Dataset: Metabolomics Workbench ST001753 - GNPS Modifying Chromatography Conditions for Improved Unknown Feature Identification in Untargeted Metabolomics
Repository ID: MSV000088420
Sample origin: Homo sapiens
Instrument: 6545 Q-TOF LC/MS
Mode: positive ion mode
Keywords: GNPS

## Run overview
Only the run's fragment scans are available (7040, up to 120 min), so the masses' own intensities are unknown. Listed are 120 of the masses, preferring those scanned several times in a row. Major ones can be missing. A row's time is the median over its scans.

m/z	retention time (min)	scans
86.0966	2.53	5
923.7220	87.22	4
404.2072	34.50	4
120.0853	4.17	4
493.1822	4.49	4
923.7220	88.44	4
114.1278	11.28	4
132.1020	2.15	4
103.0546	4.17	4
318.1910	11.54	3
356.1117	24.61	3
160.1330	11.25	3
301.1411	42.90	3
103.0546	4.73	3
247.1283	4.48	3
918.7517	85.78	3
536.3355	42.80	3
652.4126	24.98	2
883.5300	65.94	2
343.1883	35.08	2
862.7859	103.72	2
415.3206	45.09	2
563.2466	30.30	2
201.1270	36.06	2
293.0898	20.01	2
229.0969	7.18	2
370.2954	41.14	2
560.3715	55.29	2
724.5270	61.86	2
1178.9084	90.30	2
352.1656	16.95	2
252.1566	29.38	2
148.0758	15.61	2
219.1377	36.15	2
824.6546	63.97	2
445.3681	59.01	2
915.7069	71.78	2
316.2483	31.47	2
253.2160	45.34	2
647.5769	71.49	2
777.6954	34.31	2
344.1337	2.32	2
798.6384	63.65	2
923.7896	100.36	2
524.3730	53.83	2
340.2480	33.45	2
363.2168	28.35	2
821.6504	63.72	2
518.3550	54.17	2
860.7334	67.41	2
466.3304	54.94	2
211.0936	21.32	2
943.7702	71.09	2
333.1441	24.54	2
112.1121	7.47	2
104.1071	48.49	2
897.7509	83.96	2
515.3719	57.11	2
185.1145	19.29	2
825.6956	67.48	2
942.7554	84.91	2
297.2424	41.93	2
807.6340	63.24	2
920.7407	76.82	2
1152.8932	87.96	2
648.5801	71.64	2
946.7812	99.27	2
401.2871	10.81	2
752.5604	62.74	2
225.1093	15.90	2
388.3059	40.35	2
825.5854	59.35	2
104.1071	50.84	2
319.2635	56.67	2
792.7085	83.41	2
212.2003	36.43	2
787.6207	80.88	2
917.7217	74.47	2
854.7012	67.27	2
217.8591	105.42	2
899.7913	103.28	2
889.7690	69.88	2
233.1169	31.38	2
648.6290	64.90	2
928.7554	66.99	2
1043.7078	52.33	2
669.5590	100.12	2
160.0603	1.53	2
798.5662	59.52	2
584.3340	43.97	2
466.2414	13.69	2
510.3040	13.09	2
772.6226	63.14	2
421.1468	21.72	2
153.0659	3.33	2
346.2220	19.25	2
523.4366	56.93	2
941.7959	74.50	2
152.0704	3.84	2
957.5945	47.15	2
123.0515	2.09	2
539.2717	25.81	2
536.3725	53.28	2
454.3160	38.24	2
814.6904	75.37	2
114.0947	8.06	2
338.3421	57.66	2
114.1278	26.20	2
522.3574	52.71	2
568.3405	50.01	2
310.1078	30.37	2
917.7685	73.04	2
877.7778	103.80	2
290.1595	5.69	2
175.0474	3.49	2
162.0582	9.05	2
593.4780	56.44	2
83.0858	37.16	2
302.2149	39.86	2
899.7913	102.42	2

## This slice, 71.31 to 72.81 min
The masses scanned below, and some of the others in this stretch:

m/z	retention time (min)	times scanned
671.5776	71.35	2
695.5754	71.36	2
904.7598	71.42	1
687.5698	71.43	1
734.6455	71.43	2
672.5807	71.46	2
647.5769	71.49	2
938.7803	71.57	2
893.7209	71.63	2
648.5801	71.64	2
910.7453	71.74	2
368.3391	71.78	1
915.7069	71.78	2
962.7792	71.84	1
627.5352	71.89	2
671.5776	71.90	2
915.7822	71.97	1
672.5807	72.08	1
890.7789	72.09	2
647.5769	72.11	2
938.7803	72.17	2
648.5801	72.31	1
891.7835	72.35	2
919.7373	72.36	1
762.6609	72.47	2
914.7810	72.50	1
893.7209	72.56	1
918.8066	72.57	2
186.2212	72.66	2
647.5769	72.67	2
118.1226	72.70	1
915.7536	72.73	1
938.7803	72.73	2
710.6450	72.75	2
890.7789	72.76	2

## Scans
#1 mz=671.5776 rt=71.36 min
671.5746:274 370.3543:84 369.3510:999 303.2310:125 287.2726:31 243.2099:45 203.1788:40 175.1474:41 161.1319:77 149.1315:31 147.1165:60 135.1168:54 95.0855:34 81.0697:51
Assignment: Tentatively the lipid CE 20:5 (C47H74O2, [M+H]+).
Assigned peaks: m/z 81.0697 C6H9+; m/z 135.1168 C10H15+; m/z 147.1165 C11H15+; m/z 161.1319 C12H17+; m/z 175.1474 C13H19+; m/z 203.1788 C15H23+; m/z 243.2099 C18H27+; m/z 303.2310 C20H31O2+; m/z 369.3510 C27H45+; m/z 671.5746 C47H75O2+ (precursor)

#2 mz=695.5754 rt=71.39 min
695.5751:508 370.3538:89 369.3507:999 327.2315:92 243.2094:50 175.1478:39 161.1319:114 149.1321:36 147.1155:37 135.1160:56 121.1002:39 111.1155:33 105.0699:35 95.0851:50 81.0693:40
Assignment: Ranked ion formulas (unconfirmed): C49H75O2+ 0.43. Fragments with one fitting formula: 161.1319 C12H17+, 135.1160 C10H15+, 95.0851 C7H11+.

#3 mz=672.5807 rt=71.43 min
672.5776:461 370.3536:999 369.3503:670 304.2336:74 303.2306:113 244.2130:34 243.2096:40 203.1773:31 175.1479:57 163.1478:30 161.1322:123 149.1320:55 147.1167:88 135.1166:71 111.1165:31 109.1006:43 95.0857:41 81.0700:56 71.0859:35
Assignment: Fragments with one fitting formula: 161.1322 C12H17+, 149.1320 C11H17+, 147.1167 C11H15+, 135.1166 C10H15+, 81.0700 C6H9+.

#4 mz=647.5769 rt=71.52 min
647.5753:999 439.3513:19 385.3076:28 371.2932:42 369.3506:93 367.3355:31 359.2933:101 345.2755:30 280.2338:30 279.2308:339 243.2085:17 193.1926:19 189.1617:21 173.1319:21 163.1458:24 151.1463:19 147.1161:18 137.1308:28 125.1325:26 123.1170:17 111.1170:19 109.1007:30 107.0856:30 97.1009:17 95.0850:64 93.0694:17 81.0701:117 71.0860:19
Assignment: Best ion formula, uncertain: C45H75O2+.
Assigned peaks: m/z 71.0860 C5H11+; m/z 81.0701 C6H9+; m/z 93.0694 C7H9+; m/z 95.0850 C7H11+; m/z 97.1009 C7H13+; m/z 107.0856 C8H11+; m/z 109.1007 C8H13+; m/z 111.1170 C8H15+; m/z 123.1170 C9H15+; m/z 125.1325 C9H17+; m/z 147.1161 C11H15+; m/z 173.1319 C13H17+; m/z 279.2308 C18H31O2+; m/z 359.2933 C24H39O2+; m/z 367.3355 C27H43+; m/z 369.3506 C27H45+; m/z 371.2932 C25H39O2+; m/z 385.3076 C26H41O2+; m/z 647.5753 C45H75O2+ (precursor)

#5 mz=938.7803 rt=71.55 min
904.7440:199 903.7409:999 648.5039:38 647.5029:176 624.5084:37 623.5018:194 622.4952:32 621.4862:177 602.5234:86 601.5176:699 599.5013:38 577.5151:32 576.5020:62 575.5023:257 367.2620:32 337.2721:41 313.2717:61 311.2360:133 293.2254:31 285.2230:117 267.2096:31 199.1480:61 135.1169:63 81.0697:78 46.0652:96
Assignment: Best ion formula, uncertain: C59H104NO7+.
Assigned peaks: m/z 81.0697 C6H9+; m/z 135.1169 C10H15+; m/z 199.1480 C15H19+; m/z 311.2360 C22H31O+; m/z 313.2717 C19H37O3+; m/z 337.2721 C21H37O3+; m/z 575.5023 C37H67O4+; m/z 601.5176 C39H69O4+; m/z 621.4862 C41H65O4+; m/z 623.5018 C41H67O4+; m/z 903.7409 C59H99O6+ loss of H2O + NH3

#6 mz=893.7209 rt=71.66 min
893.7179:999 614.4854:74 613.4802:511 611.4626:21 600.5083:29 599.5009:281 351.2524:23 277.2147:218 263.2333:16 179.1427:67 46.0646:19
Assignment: Best ion formula, uncertain: C57H97O7+. This ion alone may not settle the call.
Assigned peaks: m/z 179.1427 C12H19O+; m/z 277.2147 C18H29O2+; m/z 351.2524 C21H35O4+; m/z 599.5009 C39H67O4+; m/z 613.4802 C39H65O5+; m/z 893.7179 C57H97O7+ (precursor)

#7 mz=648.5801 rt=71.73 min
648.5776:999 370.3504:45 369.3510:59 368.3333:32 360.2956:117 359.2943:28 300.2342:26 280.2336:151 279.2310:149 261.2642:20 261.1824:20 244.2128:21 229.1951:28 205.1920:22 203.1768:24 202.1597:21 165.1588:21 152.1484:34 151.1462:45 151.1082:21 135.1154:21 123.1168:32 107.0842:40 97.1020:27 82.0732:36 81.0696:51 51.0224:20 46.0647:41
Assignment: Fragments with one fitting formula: 123.1168 C9H15+, 81.0696 C6H9+, 51.0224 C4H3+, 46.0647 C2H8N+.

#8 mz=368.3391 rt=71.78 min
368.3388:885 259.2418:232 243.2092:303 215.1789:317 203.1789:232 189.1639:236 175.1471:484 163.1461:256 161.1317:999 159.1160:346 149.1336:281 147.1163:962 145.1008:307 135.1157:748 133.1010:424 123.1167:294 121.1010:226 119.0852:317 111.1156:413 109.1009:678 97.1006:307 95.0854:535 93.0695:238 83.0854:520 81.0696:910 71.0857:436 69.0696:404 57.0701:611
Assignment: The ion is C27H43+. The selected precursor is its M+1 isotope peak.

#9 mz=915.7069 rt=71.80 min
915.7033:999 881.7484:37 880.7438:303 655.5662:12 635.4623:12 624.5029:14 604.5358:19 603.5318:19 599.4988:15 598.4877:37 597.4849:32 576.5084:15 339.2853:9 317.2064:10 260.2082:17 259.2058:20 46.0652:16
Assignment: Best ion formula, uncertain: C57H96NaO7+. This ion alone may not settle the call.

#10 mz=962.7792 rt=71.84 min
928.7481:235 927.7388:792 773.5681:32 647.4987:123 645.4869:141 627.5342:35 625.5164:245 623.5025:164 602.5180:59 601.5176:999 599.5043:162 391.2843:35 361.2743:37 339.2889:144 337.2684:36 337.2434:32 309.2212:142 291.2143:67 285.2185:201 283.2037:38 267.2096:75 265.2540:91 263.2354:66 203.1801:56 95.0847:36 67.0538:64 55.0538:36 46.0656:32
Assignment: Losses from the precursor: H2O + NH3 to 927.7388. Fragments with one fitting formula: 67.0538 C5H7+.

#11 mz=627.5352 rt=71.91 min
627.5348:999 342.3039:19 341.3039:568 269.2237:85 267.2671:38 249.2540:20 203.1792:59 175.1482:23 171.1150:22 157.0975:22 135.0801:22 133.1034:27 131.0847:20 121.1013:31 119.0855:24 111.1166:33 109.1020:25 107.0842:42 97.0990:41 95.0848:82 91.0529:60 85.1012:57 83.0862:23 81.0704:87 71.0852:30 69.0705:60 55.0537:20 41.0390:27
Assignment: Likely formula C41H72O5 ([M+H-H2O]+, ion C41H71O4+). Class: Glycerolipids.
Assigned peaks: m/z 41.0390 C3H5+; m/z 69.0705 C5H9+; m/z 71.0852 C5H11+; m/z 81.0704 C6H9+; m/z 85.1012 C6H13+; m/z 95.0848 C7H11+; m/z 111.1166 C8H15+; m/z 119.0855 C9H11+; m/z 121.1013 C9H13+; m/z 203.1792 C15H23+; m/z 267.2671 C18H35O+; m/z 341.3039 C21H41O3+; m/z 627.5348 C41H71O4+ (precursor)

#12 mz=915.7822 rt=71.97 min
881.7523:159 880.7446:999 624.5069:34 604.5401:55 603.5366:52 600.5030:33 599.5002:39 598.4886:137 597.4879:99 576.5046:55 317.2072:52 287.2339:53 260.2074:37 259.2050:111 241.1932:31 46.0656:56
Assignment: Losses from the precursor: H2O + NH3 to 880.7446. Fragments with one fitting formula: 46.0656 C2H8N+.

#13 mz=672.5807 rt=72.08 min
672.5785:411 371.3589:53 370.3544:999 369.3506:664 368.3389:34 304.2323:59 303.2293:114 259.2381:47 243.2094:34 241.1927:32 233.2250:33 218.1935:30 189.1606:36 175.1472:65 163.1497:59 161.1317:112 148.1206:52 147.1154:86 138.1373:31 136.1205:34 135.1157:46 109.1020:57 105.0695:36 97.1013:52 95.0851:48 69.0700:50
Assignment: Fragments with one fitting formula: 161.1317 C12H17+, 97.1013 C7H13+, 69.0700 C5H9+.

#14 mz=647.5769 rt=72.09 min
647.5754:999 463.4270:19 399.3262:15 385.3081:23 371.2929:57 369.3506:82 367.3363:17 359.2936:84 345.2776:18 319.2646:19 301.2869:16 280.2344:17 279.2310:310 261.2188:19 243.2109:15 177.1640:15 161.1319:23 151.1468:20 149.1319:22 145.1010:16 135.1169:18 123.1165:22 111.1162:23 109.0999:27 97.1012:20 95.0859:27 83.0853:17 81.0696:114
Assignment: Best ion formula, uncertain: C45H75O2+. Class: Steroids and steroid derivatives.
Assigned peaks: m/z 81.0696 C6H9+; m/z 83.0853 C6H11+; m/z 95.0859 C7H11+; m/z 97.1012 C7H13+; m/z 111.1162 C8H15+; m/z 123.1165 C9H15+; m/z 135.1169 C10H15+; m/z 145.1010 C11H13+; m/z 149.1319 C11H17+; m/z 161.1319 C12H17+; m/z 177.1640 C13H21+; m/z 243.2109 C18H27+; m/z 279.2310 C18H31O2+; m/z 301.2869 C22H37+; m/z 345.2776 C23H37O2+; m/z 359.2936 C24H39O2+; m/z 367.3363 C27H43+; m/z 369.3506 C27H45+; m/z 371.2929 C25H39O2+; m/z 385.3081 C26H41O2+; m/z 399.3262 C27H43O2+; m/z 463.4270 C34H55+ loss of C11H20O2; m/z 647.5754 C45H75O2+ (precursor)

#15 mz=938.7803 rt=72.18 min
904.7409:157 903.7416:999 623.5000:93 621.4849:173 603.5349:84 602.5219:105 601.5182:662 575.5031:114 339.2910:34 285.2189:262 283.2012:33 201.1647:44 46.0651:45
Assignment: Best ion formula, uncertain: C59H104NO7+.
Assigned peaks: m/z 575.5031 C37H67O4+; m/z 601.5182 C39H69O4+; m/z 603.5349 C39H71O4+; m/z 621.4849 C41H65O4+; m/z 623.5000 C41H67O4+; m/z 903.7416 C59H99O6+ loss of H2O + NH3; m/z 904.7409 C58H98NO6+

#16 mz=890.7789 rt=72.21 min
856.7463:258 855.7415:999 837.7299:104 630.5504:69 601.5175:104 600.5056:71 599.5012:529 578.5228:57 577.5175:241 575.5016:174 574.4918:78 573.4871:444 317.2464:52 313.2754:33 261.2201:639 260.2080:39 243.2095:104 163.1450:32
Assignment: Likely formula C55H100O7 ([M+NH4]+, ion C55H104NO7+).
Assigned peaks: m/z 243.2095 C18H27+; m/z 261.2201 C18H29O+; m/z 317.2464 C21H33O2+; m/z 573.4871 C37H65O4+; m/z 575.5016 C37H67O4+; m/z 577.5175 C37H69O4+; m/z 601.5175 C39H69O4+; m/z 837.7299 C55H97O5+ loss of 2 H2O + NH3; m/z 855.7415 C55H99O6+ loss of H2O + NH3

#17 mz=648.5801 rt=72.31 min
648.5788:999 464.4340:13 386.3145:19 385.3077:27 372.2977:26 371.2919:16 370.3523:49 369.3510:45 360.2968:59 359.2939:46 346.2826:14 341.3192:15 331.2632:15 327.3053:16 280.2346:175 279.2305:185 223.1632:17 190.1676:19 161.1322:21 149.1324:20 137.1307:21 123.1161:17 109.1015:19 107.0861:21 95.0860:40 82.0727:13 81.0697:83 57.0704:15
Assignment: Fragments with one fitting formula: 161.1322 C12H17+, 149.1324 C11H17+, 123.1161 C9H15+, 109.1015 C8H13+, 107.0861 C8H11+, 95.0860 C7H11+, 81.0697 C6H9+, 57.0704 C4H9+.

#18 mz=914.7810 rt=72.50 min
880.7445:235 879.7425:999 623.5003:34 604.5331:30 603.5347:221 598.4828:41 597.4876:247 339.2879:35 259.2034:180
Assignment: Best ion formula, uncertain: C57H104NO7+.
Assigned peaks: m/z 597.4876 C39H65O4+; m/z 598.4828 C38H64NO4+; m/z 603.5347 C39H71O4+; m/z 879.7425 C57H99O6+ loss of H2O + NH3

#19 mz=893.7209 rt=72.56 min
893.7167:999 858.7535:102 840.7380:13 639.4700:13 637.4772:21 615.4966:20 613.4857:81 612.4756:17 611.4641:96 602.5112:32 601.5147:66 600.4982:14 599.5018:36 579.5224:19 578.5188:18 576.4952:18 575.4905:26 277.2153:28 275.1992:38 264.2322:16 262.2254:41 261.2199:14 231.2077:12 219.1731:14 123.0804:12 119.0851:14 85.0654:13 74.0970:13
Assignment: Best ion formula, uncertain: C55H98NaO7+. This spectrum alone may not be enough to confirm it.
Assigned peaks: m/z 85.0654 C5H9O+; m/z 119.0851 C9H11+; m/z 123.0804 C8H11O+; m/z 219.1731 C15H23O+; m/z 261.2199 C18H29O+; m/z 275.1992 C18H27O2+; m/z 277.2153 C18H29O2+; m/z 601.5147 C37H70NaO4+; m/z 612.4756 C39H64O5+•; m/z 637.4772 C39H66NaO5+; m/z 893.7167 C55H98NaO7+ (precursor)

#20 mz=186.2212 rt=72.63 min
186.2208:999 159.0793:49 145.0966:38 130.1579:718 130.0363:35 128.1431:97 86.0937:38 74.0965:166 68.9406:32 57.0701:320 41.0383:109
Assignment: Best ion formula, uncertain: C12H28N+. This spectrum alone may not be enough to confirm it.
Assigned peaks: m/z 41.0383 C3H5+; m/z 57.0701 C4H9+ loss of C8H19N; m/z 74.0965 C4H12N+ loss of C8H16; m/z 128.1431 C8H18N+ loss of C4H10; m/z 130.1579 C8H20N+ loss of C4H8; m/z 186.2208 C12H28N+ (precursor)

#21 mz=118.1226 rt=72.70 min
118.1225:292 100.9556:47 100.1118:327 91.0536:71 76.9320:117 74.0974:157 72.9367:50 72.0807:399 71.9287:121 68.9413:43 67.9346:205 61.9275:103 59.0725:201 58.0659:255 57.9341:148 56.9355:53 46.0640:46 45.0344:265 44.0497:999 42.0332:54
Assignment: The ion is C6H16NO+. This ion alone may not settle the call.
Assigned peaks: m/z 42.0332 C2H4N+; m/z 44.0497 C2H6N+ loss of C4H10O; m/z 58.0659 C3H8N+ loss of C3H8O; m/z 72.0807 C4H10N+ loss of C2H6O; m/z 100.1118 C6H14N+ loss of H2O; m/z 118.1225 C6H16NO+ (precursor)

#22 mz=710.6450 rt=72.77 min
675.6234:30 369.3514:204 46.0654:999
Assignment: Ranked ion formulas (unconfirmed): C47H84NO3+ 0.78. Fragments with one fitting formula: 46.0654 C2H8N+.

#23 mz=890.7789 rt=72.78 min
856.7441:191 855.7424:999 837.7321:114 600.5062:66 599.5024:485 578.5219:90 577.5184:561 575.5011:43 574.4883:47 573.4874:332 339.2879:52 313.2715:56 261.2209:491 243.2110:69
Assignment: Likely formula C55H100O7 ([M+NH4]+, ion C55H104NO7+). Class: Glycerolipids.
Assigned peaks: m/z 243.2110 C18H27+; m/z 261.2209 C18H29O+; m/z 313.2715 C19H37O3+; m/z 339.2879 C21H39O3+; m/z 573.4874 C37H65O4+; m/z 575.5011 C37H67O4+; m/z 577.5184 C37H69O4+; m/z 837.7321 C55H97O5+ loss of 2 H2O + NH3; m/z 855.7424 C55H99O6+ loss of H2O + NH3

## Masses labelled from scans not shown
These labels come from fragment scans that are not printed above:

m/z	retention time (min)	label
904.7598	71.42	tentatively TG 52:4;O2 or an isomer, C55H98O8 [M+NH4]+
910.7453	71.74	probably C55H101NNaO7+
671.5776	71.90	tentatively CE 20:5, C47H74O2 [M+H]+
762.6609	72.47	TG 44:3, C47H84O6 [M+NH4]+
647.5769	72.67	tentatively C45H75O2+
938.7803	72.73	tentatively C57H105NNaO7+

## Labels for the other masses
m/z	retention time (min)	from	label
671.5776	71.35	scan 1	tentatively CE 20:5, C47H74O2 [M+H]+
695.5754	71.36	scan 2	no label
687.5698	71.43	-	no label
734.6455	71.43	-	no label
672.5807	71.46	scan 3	no label
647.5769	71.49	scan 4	tentatively C45H75O2+
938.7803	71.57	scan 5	tentatively C59H104NO7+
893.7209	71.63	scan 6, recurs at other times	tentatively C57H97O7+ (perhaps background, or a peak's tail)
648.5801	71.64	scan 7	no label
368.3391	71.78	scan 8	perhaps an isotope peak of C27H43+
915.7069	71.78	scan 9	tentatively C57H96NaO7+
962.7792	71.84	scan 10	no label
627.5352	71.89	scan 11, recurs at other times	probably C41H72O5 [M+H-H2O]+ (perhaps background, or a peak's tail)
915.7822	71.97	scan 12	no label
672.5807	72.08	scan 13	no label
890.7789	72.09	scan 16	probably C55H100O7 [M+NH4]+
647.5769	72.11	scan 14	tentatively C45H75O2+
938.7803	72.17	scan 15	tentatively C59H104NO7+
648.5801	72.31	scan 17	no label
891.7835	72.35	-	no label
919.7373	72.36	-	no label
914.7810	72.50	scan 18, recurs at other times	tentatively C57H104NO7+ (perhaps background, or a peak's tail)
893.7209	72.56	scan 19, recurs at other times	tentatively C55H98NaO7+ (perhaps background, or a peak's tail)
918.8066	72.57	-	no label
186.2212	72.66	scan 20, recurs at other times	tentatively C12H28N+ (perhaps background, or a peak's tail)
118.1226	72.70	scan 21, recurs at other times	probably C6H16NO+ (perhaps background, or a peak's tail)
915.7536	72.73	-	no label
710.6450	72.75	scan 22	no label
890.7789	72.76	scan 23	probably C55H100O7 [M+NH4]+